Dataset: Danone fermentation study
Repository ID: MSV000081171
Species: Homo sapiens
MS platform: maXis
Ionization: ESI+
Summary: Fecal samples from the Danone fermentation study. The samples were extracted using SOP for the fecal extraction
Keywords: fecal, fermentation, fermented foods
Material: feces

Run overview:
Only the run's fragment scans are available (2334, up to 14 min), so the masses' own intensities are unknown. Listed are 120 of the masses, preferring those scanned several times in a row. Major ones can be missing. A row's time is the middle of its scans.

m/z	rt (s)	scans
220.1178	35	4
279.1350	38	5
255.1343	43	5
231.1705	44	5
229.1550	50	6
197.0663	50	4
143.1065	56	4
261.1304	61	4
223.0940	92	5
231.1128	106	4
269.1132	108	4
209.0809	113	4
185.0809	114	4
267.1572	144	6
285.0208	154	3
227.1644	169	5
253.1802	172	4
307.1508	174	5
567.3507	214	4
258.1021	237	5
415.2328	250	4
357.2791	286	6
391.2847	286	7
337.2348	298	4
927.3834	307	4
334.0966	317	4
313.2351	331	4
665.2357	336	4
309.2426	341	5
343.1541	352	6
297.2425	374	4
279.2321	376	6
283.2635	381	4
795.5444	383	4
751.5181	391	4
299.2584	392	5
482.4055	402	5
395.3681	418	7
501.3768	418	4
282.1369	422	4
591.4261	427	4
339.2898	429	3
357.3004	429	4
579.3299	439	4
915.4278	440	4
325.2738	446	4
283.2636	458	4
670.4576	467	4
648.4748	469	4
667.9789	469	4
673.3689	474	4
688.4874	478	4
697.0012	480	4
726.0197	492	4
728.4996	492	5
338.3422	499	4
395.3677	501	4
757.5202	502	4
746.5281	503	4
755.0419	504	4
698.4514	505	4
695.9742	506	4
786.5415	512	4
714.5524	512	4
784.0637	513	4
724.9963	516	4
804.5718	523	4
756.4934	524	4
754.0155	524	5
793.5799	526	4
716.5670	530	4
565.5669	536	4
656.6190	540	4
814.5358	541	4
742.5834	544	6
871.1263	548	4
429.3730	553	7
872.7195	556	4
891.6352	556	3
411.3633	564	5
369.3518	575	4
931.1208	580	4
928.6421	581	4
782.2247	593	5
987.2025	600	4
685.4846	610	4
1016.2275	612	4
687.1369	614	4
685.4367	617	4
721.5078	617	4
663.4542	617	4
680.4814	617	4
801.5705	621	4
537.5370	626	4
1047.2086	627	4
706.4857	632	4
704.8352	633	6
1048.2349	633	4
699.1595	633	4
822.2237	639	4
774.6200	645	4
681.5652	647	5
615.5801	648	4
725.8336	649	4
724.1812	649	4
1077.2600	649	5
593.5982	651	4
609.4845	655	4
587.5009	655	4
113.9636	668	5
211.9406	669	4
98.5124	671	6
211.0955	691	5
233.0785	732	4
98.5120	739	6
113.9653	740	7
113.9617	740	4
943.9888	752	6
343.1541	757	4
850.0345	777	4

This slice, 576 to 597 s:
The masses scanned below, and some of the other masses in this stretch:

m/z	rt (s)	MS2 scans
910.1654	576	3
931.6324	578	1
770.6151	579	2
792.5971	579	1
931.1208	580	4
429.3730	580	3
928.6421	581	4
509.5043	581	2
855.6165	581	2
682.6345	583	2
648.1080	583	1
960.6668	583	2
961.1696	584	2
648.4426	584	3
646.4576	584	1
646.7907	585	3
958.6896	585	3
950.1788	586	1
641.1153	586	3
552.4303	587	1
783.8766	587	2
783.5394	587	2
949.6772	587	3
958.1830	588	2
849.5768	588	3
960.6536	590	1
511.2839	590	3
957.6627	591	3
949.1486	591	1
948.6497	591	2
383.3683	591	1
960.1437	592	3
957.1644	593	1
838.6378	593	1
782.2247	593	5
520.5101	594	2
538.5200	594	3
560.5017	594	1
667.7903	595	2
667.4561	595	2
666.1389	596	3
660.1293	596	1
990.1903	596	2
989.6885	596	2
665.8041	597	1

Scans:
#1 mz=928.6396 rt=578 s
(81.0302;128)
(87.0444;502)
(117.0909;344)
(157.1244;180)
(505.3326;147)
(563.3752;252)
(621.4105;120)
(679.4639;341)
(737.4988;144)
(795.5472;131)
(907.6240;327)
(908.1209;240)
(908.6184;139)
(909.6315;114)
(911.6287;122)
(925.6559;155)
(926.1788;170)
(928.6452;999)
Low-mass fragments fit 117.0909 C6H13O2+, 87.0444 C4H7O2+.

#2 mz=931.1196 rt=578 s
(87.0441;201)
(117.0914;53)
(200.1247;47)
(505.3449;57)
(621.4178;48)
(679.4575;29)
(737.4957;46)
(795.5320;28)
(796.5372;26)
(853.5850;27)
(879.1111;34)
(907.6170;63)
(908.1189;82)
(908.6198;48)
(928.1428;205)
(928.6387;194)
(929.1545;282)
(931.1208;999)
Low-mass fragments fit 117.0914 C6H13O2+, 87.0441 C4H7O2+.

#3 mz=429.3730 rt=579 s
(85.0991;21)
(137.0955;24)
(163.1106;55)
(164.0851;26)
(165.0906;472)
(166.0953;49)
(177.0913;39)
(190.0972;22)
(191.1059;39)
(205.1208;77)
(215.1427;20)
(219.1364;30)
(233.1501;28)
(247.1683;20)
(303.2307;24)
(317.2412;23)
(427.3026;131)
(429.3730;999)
Ion formula C29H49O2+; adduct and structure open. A better scan would help confirm this. (p = 0.97).
Fragment ions:
- 137.0955 C9H13O+
- 165.0906 C10H13O2+
- 177.0913 C11H13O2+
- 191.1059 C12H15O2+
- 215.1427 C15H19O+
- 247.1683 C16H23O2+
- 303.2307 C20H31O2+
- 429.3730 C29H49O2+ (precursor)

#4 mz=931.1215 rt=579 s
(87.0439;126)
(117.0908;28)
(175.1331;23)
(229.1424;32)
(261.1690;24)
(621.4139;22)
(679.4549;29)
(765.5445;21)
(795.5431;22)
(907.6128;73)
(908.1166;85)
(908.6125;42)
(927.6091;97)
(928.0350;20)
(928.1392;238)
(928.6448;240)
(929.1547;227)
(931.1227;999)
Low-mass fragments fit 117.0908 C6H13O2+, 87.0439 C4H7O2+.

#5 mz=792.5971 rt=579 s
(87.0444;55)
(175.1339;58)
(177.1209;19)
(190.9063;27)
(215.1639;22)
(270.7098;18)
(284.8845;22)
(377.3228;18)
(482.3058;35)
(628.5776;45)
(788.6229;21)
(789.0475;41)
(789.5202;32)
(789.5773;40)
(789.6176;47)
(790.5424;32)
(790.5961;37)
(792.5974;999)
Ion formula C44H83NNaO9+; adduct and structure open. Another ion of the same compound would help confirm this.

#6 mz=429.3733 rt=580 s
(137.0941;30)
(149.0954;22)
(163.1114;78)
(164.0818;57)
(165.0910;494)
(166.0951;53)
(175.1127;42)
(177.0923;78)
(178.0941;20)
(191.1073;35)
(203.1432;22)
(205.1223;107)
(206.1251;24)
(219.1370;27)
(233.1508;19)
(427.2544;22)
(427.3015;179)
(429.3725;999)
Ion formula C29H49O2+; adduct and structure open. A better scan would help confirm this. (p = 0.97).
Fragment ions:
- 149.0954 C10H13O+
- 163.1114 C11H15O+
- 165.0910 C10H13O2+
- 175.1127 C12H15O+
- 191.1073 C12H15O2+
- 203.1432 C14H19O+
- 205.1223 C13H17O2+
- 219.1370 C14H19O2+
- 429.3725 C29H49O2+ (precursor)

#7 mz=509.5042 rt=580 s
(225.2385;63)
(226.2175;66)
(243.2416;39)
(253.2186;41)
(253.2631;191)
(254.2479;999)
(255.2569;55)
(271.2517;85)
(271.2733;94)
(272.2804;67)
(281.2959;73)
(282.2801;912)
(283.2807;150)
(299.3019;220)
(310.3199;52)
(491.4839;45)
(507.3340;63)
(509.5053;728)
[M+H]+ of C32H64N2O2; probably N-[2-(tetradecanoylamino)ethyl]hexadecanamide, CCCCCCCCCCCCCCCC(=O)NCCNC(=O)CCCCCCCCCCCCC or a near isomer. (p = 0.75). Likely class: Fatty Acyls.
Fragment ions:
- 253.2631 C16H33N2+
- 254.2479 C16H32NO+
- 271.2733 C16H35N2O+
- 281.2959 C18H37N2+
- 282.2801 C18H36NO+
- 509.5053 C32H65N2O2+ (precursor)

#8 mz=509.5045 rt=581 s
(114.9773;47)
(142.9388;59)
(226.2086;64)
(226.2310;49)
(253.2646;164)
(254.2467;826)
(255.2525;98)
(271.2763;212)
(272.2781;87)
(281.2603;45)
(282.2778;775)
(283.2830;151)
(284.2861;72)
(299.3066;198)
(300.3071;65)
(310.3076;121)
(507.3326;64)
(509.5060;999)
Tentative composition C32H65N2O2+.

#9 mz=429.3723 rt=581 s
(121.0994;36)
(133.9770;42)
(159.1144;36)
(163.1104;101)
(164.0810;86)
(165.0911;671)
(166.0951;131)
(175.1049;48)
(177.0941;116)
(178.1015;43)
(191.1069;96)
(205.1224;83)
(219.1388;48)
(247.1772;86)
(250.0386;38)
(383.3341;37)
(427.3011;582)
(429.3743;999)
Ion formula C29H49O2+; adduct and structure open. A better scan would help confirm this.

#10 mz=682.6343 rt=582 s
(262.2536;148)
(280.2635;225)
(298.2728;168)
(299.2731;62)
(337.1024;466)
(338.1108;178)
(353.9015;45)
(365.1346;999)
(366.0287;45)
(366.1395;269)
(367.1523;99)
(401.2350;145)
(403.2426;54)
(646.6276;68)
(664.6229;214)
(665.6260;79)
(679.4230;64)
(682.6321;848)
Ion formula C42H84NO5+; adduct and structure open.

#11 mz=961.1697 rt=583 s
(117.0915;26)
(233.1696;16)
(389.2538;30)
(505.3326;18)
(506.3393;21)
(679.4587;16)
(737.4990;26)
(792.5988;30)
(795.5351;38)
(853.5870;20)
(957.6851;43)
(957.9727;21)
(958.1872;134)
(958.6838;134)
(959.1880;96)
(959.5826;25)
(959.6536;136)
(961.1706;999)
Low-mass fragments fit 117.0915 C6H13O2+.

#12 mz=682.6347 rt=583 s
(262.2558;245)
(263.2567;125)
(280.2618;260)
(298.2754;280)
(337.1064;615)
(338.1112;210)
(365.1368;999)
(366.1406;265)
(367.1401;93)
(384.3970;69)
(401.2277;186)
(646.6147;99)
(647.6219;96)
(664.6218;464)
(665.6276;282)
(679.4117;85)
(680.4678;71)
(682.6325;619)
Ion formula C42H84NO5+; adduct and structure open.

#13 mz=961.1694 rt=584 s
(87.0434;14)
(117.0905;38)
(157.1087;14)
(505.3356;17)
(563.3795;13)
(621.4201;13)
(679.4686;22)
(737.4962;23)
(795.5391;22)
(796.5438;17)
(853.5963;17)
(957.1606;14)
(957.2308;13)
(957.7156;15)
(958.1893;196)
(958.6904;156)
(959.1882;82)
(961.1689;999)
Low-mass fragments fit 157.1087 C6H13N4O+, 87.0434 C4H7O2+.

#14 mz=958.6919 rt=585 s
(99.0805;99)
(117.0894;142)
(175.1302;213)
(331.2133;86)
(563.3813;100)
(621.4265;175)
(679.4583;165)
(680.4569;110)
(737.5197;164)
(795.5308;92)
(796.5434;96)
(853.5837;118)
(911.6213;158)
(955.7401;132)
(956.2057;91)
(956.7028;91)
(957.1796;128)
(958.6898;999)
Low-mass fragments fit 99.0805 C6H11O+.

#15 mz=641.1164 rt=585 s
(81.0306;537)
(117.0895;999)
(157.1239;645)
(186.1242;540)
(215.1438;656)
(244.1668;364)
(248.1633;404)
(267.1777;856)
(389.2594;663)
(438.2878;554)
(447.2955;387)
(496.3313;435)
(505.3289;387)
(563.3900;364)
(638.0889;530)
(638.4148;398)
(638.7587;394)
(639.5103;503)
Tentative composition C30H25O16+. A better scan would help confirm this. Much of the strong signal is not assigned to this ion.

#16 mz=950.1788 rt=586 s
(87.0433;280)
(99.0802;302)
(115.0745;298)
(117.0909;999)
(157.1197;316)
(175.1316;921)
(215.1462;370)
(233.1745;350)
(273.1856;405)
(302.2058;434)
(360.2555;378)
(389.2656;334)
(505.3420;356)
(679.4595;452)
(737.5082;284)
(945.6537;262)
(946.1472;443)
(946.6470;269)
Low-mass fragments fit 117.0909 C6H13O2+, 99.0802 C6H11O+.

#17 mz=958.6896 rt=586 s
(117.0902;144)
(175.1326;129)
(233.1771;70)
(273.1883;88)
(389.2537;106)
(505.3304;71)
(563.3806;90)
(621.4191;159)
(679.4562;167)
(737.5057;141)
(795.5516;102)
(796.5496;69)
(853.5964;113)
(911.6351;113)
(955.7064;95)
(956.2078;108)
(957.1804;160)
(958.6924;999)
No annotation.

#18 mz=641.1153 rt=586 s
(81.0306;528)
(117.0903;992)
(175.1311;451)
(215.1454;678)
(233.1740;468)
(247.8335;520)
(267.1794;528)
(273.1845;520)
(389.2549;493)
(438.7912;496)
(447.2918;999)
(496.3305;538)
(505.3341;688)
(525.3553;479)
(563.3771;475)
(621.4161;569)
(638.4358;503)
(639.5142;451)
Tentative composition C30H25O16+. A better scan would help confirm this. Much of the strong signal is not assigned to this ion.

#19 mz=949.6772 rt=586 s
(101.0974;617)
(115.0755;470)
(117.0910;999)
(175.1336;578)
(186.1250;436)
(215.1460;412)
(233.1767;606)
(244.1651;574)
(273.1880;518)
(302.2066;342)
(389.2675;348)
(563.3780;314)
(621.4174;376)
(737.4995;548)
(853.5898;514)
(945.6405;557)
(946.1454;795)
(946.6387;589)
Tentative composition C58H93O10+.

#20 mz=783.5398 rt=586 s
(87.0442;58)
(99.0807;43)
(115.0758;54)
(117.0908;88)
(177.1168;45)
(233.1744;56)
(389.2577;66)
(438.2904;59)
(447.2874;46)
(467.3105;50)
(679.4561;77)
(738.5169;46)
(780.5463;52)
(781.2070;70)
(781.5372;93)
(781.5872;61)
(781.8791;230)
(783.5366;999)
Precursor loses CH3NO to 738.5169. Low-mass fragments fit 117.0908 C6H13O2+, 115.0758 C6H11O2+, 99.0807 C6H11O+, 87.0442 C4H7O2+.

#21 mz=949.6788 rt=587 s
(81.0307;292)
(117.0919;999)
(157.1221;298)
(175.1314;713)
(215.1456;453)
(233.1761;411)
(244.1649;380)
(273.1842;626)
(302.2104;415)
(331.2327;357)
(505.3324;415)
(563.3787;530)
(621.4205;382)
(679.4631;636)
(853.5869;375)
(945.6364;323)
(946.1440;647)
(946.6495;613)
Low-mass fragments fit 157.1221 C9H17O2+.

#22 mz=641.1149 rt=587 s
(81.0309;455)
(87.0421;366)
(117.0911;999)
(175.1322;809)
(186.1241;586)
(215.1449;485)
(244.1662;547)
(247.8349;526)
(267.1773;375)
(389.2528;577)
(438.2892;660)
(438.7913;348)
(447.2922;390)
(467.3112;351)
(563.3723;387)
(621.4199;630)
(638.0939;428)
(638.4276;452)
Tentative composition C30H25O16+. A better scan would help confirm this. Much of the strong signal is not assigned to this ion.

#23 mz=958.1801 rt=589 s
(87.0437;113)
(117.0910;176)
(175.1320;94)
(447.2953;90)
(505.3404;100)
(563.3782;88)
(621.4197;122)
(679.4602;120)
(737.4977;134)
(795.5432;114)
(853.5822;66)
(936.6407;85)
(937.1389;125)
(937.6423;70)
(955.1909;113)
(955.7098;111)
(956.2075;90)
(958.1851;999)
Low-mass fragments fit 117.0910 C6H13O2+, 87.0437 C4H7O2+.

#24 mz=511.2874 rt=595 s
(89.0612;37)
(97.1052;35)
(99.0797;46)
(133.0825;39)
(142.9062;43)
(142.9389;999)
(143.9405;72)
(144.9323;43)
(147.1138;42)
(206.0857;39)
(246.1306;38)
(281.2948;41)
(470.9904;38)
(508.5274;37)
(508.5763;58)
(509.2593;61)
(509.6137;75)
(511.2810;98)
Tentative composition C23H39N6O7+. The call may need more than this one scan. Much of the strong signal is not assigned to this ion.

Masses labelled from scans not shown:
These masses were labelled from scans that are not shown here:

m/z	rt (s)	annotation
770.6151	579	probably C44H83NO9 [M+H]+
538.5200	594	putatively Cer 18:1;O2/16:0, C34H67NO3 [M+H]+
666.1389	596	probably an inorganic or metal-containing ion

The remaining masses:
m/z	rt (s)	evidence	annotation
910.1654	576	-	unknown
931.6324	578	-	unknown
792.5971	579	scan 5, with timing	probably [M+Na]+ of the molecule that gives 770.6151 (C44H83NO9)
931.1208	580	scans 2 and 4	unknown
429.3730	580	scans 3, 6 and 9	probably C29H49O2+
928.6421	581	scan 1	unknown
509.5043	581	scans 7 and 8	likely N-[2-(tetradecanoylamino)ethyl]hexadecanamide or an isomer, C32H64N2O2 [M+H]+, usually a lab contaminant
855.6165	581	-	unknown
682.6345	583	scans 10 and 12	probably C42H84NO5+
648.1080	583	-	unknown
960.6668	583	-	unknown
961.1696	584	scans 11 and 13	unknown
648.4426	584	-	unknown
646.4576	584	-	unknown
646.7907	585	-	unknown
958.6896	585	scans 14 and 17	unknown
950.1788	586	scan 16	unknown
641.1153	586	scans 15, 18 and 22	tentatively C30H25O16+ (the spectrum may be mixed)
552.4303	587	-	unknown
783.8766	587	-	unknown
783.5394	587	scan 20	unknown
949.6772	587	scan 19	tentatively C58H93O10+
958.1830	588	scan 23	unknown
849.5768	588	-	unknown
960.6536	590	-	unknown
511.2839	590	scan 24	tentatively C23H39N6O7+ (the spectrum may be mixed)
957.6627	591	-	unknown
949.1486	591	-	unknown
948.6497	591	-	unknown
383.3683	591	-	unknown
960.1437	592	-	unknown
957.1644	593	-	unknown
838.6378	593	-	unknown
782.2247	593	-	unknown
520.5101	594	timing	probably [M+H-H2O]+ of the molecule that gives 538.5200 (putatively Cer 18:1;O2/16:0)
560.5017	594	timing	probably [M+Na]+ of the molecule that gives 538.5200 (putatively Cer 18:1;O2/16:0)
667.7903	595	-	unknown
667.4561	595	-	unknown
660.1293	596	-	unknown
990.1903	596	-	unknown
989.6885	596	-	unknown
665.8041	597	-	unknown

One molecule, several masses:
- At 579 s, 2 masses probably come from one molecule, C44H83NO9: 770.6151 [M+H]+ and 792.5971 [M+Na]+.
- At 594 s, 3 masses probably come from one molecule, putatively Cer 18:1;O2/16:0 (C34H67NO3): 538.5200 [M+H]+, 560.5017 [M+Na]+ and 520.5101 [M+H-H2O]+.